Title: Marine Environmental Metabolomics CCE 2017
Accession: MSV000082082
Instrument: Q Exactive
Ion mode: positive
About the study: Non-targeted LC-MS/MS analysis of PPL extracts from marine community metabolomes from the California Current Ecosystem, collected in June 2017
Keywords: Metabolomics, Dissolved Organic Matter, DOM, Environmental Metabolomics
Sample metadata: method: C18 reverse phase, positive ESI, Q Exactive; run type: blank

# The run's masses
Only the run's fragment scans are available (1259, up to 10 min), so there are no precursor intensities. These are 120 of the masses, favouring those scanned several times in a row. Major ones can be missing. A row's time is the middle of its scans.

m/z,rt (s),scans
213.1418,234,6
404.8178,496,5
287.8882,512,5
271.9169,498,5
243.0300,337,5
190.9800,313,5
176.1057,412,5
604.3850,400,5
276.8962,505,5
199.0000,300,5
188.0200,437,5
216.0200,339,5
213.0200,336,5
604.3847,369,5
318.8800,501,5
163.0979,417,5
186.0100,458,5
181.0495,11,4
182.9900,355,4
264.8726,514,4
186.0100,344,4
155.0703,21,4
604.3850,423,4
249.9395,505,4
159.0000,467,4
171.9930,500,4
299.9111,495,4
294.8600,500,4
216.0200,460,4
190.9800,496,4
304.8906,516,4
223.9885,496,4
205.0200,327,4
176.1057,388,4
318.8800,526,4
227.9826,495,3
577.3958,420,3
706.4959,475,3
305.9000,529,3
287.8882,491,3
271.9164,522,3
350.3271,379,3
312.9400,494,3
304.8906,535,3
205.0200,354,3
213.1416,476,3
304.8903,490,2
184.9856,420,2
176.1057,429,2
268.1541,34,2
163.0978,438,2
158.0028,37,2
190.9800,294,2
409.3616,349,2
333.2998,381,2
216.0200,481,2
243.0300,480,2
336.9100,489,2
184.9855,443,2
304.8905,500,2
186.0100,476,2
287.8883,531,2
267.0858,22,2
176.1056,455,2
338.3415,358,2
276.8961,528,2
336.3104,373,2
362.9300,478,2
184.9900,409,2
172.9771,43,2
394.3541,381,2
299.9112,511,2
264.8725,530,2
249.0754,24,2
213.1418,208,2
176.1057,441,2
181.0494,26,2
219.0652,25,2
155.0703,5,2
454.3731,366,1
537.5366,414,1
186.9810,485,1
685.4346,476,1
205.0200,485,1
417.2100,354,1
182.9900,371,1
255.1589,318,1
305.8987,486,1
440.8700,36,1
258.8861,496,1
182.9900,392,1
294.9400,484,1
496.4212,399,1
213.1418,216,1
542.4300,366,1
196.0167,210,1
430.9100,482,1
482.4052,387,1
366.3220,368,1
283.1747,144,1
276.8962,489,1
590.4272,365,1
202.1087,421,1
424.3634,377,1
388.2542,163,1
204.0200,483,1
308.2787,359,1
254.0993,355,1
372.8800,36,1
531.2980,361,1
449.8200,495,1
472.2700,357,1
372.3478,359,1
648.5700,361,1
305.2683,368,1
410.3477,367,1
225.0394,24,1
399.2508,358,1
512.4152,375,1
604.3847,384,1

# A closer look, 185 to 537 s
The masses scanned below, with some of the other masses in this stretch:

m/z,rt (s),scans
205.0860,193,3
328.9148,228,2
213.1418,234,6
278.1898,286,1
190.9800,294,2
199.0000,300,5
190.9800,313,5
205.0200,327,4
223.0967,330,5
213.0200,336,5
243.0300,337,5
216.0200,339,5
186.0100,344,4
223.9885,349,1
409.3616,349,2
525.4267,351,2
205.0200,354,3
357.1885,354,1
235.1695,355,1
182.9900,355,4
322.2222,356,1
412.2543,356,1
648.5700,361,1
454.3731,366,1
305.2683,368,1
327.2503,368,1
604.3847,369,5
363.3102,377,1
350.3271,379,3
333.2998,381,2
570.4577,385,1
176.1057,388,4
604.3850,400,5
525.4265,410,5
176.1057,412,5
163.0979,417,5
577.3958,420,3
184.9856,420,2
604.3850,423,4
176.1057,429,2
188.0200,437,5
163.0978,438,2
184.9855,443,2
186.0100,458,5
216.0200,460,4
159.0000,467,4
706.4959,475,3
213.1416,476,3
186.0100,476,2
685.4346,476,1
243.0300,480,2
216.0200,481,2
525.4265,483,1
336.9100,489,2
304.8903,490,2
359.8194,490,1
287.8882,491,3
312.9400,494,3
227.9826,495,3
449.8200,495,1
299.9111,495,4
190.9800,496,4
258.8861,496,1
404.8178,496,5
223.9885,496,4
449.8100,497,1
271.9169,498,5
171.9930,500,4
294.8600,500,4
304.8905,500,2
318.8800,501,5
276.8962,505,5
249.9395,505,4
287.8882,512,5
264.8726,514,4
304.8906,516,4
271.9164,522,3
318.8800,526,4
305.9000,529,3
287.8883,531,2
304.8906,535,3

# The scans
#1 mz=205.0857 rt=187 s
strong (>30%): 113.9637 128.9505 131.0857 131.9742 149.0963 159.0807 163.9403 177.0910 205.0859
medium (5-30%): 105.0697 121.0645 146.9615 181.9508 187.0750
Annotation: Precursor loses H2O to 187.0750, CO to 177.0910, CH2O2 to 159.0807, C2H2O3 to 131.0857. Fragments: 177.0910 C11H13O2+, 159.0807 C11H11O+, 131.0857 C10H11+. Ion formula C12H13O3+; adduct and structure open. Estimated probability 1.00.

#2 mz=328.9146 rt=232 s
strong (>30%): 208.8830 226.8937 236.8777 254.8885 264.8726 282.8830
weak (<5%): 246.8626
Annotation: Reads as inorganic or metal-containing ion. Estimated probability 0.80.

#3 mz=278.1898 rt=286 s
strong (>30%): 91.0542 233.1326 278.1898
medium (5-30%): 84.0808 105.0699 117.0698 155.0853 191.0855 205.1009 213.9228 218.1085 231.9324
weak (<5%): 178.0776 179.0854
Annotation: Ion formula C20H24N+; adduct and structure open. Estimated probability 1.00.

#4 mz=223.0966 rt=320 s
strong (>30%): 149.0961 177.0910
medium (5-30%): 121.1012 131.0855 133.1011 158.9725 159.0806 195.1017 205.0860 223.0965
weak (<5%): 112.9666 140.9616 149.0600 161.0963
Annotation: Ion C12H15O4+, likely [M+H]+ of C12H14O4; structure open. Estimated probability 0.86.

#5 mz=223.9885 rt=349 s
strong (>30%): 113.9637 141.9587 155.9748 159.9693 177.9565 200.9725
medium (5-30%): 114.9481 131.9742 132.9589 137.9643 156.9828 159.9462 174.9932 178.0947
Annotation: Reads as inorganic or metal-containing ion. Estimated probability 0.80.

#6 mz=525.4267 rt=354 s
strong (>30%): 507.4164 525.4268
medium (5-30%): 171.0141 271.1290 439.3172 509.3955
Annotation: Fragments: 509.3955 C29H53N2O5+, 507.4164 C30H55N2O4+, 439.3172 C24H43N2O5+, 271.1290 C12H19N2O5+. C30H57N2O5+ fits the precursor's mass; [M+H]+ of C30H56N2O5. Structure not assigned.

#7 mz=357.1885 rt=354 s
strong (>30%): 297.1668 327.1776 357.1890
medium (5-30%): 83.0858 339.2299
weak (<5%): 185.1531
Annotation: Precursor loses CH2O to 327.1776, C2H4O2 to 297.1668. Ion formula probably C16H30NaO7+. Estimated probability 0.62.

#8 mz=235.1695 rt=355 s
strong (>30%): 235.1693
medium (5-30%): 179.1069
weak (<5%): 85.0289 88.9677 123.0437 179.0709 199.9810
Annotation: Precursor loses C4H8 to 179.1069. Ion C15H23O2+, likely [M+H]+ of C15H22O2; structure open. Estimated probability 0.89.
Structure candidates for C15H22O2 [M+H]+, most likely first:
- butyl 4-tert-butylbenzoate, CCCCOC(=O)c1ccc(C(C)(C)C)cc1 (19%)
- butyl 4-(2-methylpropyl)benzoate, CCCCOC(=O)c1ccc(CC(C)C)cc1 (4%)
- butyl 4-butylbenzoate, CCCCOC(=O)c1ccc(CCCC)cc1 (4%)
- something else (73%)

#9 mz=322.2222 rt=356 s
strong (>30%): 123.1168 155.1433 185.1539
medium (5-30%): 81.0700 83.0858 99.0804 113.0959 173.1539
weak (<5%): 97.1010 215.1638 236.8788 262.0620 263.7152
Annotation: Ion formula C15H32NO6+; adduct and structure open. Estimated probability 1.00.

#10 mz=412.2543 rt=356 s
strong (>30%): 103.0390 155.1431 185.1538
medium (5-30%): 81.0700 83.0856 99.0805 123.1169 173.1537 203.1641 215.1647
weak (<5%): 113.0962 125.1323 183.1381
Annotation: Ion C18H38NO9+, likely [M+NH4]+ of C18H34O9; structure open. Estimated probability 0.96.

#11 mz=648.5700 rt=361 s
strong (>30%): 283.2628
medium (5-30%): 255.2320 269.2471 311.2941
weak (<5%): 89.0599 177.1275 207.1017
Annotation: Tentative formulas, best first: C37H79NO5P+, score 0.11.

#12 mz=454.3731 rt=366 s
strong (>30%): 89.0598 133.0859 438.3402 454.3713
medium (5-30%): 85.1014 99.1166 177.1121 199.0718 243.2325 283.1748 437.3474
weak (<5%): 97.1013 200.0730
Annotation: Precursor loses NH3 to 437.3474. Ion formula C23H52NO7+; adduct and structure open. Estimated probability 0.99.

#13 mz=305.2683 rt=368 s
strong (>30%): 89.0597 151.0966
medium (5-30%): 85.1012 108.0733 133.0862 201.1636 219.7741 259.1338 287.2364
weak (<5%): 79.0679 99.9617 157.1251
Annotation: Tentatively 2-[2-(2-undecoxyethoxy)ethoxy]ethanol, CCCCCCCCCCCOCCOCCOCCO or a related isomer (C17H36O4, [M+H]+). Estimated probability 0.69.

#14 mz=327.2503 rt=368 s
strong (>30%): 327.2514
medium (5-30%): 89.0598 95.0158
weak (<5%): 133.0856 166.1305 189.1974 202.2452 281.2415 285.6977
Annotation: Comes out with scan 13, and the two masses fit one molecule, C17H36O4, as [M+H]+ there and [M+Na]+ here. That would make the ion C17H36NaO4+.

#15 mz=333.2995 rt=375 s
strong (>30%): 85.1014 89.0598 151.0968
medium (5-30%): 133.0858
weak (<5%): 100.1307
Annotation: Tentatively 2-[2-(2-tridecoxyethoxy)ethoxy]ethanol, CCCCCCCCCCCCCOCCOCCOCCO or a related isomer (C19H40O4, [M+H]+). Estimated probability 0.61.

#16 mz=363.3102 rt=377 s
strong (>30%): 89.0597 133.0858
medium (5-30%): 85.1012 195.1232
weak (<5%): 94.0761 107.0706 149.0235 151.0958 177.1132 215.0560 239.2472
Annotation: Ion formula C20H43O5+; adduct and structure open. Estimated probability 1.00.

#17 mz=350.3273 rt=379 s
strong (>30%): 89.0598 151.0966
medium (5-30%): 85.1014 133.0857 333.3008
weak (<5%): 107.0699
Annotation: Elutes with scan 15, and the two masses fit one molecule, C19H40O4, as [M+H]+ there and [M+NH4]+ here. The ion is then C19H44NO4+.
Structure candidates for C19H40O4 [M+NH4]+, most likely first:
- 2-[2-(2-tridecoxyethoxy)ethoxy]ethanol, CCCCCCCCCCCCCOCCOCCOCCO (50%)
- 2-[2-(2-tridecan-2-yloxyethoxy)ethoxy]ethanol, CCCCCCCCCCCC(C)OCCOCCOCCO (9%)
- something else (41%)

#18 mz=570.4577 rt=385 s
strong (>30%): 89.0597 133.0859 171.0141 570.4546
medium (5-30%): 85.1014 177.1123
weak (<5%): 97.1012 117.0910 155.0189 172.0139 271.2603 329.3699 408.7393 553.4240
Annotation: Ion C29H64NO9+, likely [M+NH4]+ of C29H60O9; structure open. Estimated probability 0.96. Likely class: Organooxygen compounds.

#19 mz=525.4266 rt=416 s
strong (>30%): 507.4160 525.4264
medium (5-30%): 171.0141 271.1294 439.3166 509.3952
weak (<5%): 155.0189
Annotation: Precursor loses H2O to 507.4160. Tentative formulas, best first: C30H57N2O5+, score 0.87; C33H58NaO3+, score 0.09. If right, neutral C30H56N2O5, [M+H]+.

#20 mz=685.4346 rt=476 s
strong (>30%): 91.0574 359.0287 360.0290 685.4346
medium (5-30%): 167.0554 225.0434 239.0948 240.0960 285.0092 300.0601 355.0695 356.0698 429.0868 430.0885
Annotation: Reads as siloxane background ion. Estimated probability 0.95.

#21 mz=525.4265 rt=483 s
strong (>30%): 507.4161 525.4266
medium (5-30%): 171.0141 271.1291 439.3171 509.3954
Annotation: Assigned ions: 509.3954 C29H53N2O5+, 507.4161 C30H55N2O4+, 439.3171 C24H43N2O5+, 271.1291 C12H19N2O5+. Ion C30H57N2O5+; neutral C30H56N2O5, RDBE 4; structure open.

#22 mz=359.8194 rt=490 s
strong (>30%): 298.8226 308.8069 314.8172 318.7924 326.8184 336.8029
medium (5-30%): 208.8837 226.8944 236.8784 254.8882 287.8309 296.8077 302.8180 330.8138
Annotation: Reads as inorganic or metal-containing ion. Estimated probability 0.80.

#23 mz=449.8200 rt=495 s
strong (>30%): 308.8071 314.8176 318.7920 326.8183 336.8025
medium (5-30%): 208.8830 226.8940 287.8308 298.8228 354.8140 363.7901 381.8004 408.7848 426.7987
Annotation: Reads as inorganic or metal-containing ion. Estimated probability 0.80.

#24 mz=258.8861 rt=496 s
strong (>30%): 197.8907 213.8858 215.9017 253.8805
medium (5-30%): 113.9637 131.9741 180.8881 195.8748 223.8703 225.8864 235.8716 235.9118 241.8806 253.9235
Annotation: Reads as inorganic or metal-containing ion. Estimated probability 0.80.

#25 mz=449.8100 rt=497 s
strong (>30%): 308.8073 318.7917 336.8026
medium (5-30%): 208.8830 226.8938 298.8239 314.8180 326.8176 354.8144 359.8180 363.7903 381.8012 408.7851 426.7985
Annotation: Reads as inorganic or metal-containing ion. Estimated probability 0.80.

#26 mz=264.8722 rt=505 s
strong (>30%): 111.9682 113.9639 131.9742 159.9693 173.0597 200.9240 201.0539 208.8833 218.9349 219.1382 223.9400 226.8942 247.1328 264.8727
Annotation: Reads as inorganic or metal-containing ion. Estimated probability 0.80.

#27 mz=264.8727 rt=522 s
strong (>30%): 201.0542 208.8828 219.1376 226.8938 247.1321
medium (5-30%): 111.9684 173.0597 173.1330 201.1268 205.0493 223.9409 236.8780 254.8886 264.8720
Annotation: Precursor loses CO to 236.8780.

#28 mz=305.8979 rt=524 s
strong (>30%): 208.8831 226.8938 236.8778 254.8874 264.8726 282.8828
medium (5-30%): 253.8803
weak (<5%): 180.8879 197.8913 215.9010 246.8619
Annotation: Reads as inorganic or metal-containing ion. Estimated probability 0.80.

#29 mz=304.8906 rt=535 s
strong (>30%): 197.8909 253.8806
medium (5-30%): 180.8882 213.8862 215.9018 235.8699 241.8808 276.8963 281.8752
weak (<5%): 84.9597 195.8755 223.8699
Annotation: Reads as inorganic or metal-containing ion. Estimated probability 0.80.

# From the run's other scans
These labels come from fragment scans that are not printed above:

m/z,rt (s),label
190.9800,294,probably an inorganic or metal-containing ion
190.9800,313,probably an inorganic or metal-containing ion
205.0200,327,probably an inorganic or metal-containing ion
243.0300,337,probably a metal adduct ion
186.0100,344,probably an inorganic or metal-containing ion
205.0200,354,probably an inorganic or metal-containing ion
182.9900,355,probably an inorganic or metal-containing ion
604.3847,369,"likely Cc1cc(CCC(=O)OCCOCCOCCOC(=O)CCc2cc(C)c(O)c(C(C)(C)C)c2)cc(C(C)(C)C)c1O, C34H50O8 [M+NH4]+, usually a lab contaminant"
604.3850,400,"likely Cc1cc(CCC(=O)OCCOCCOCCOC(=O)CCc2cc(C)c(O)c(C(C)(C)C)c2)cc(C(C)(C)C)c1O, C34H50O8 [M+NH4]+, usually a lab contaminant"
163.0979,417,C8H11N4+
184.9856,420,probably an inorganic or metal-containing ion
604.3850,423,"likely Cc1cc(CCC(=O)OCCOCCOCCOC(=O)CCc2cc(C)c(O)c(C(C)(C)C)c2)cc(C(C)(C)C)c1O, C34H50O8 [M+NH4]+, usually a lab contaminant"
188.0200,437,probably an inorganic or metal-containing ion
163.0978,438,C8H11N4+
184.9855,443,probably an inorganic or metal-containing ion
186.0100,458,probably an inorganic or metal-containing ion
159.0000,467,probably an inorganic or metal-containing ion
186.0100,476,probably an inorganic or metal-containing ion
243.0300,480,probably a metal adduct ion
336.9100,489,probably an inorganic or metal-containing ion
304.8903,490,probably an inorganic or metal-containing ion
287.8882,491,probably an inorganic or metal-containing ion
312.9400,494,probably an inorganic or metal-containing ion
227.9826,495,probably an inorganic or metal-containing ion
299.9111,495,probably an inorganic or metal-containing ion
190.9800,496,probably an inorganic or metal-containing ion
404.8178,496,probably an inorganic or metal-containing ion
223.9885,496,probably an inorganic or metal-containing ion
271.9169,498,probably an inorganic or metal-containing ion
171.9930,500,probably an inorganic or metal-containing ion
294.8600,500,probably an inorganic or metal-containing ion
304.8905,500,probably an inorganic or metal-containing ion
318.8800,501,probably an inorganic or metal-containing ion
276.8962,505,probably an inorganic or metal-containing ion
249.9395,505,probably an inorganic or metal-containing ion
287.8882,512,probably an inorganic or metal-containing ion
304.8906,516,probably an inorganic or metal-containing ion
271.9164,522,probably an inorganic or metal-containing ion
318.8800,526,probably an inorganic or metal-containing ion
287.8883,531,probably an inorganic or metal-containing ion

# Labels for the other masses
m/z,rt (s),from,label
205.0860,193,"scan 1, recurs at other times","C12H13O3+ (perhaps background, or a peak's tail)"
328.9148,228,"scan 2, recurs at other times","probably an inorganic or metal-containing ion (perhaps background, or a peak's tail)"
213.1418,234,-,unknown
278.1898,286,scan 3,C20H24N+
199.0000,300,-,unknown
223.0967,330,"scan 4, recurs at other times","probably C12H14O4 [M+H]+ (perhaps background, or a peak's tail)"
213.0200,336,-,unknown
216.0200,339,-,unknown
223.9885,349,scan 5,probably an inorganic or metal-containing ion
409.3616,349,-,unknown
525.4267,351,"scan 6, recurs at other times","probably C30H56N2O5 [M+H]+ (perhaps background, or a peak's tail)"
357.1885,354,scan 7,tentatively C16H30NaO7+
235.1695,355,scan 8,probably C15H22O2 [M+H]+
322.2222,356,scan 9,C15H32NO6+
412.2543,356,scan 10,probably C18H34O9 [M+NH4]+
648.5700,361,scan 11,unknown
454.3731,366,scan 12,"C23H52NO7+, in a PEG-type series, so probably a contaminant"
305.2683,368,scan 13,"tentatively 2-[2-(2-undecoxyethoxy)ethoxy]ethanol or an isomer, C17H36O4 [M+H]+, usually a lab contaminant"
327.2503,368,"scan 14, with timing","probably [M+Na]+ of the molecule that gives 305.2683 (tentatively 2-[2-(2-undecoxyethoxy)ethoxy]ethanol or an isomer), usually a lab contaminant"
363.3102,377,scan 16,C20H43O5+
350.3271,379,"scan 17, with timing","probably [M+NH4]+ of the molecule that gives 333.2998 (tentatively 2-[2-(2-tridecoxyethoxy)ethoxy]ethanol or an isomer), usually a lab contaminant"
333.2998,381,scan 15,"tentatively 2-[2-(2-tridecoxyethoxy)ethoxy]ethanol or an isomer, C19H40O4 [M+H]+, usually a lab contaminant"
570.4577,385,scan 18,probably C29H60O9 [M+NH4]+
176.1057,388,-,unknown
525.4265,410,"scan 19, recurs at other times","unknown (perhaps background, or a peak's tail)"
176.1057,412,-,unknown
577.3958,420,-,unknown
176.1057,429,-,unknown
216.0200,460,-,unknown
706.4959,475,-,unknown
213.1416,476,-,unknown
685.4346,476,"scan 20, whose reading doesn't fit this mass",unknown
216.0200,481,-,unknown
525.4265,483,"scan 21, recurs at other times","C30H57N2O5+ (perhaps background, or a peak's tail)"
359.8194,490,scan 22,probably an inorganic or metal-containing ion
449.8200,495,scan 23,probably an inorganic or metal-containing ion
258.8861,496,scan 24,probably an inorganic or metal-containing ion
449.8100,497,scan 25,probably an inorganic or metal-containing ion
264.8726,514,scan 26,probably an inorganic or metal-containing ion
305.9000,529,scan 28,probably an inorganic or metal-containing ion
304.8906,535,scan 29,probably an inorganic or metal-containing ion

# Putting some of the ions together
- At 368 s, 2 masses probably come from one molecule, tentatively 2-[2-(2-undecoxyethoxy)ethoxy]ethanol or an isomer (C17H36O4), usually a lab contaminant: 305.2683 [M+H]+ and 327.2503 [M+Na]+.
- At 381 s, 2 masses probably come from one molecule, tentatively 2-[2-(2-tridecoxyethoxy)ethoxy]ethanol or an isomer (C19H40O4), usually a lab contaminant: 333.2998 [M+H]+ and 350.3271 [M+NH4]+.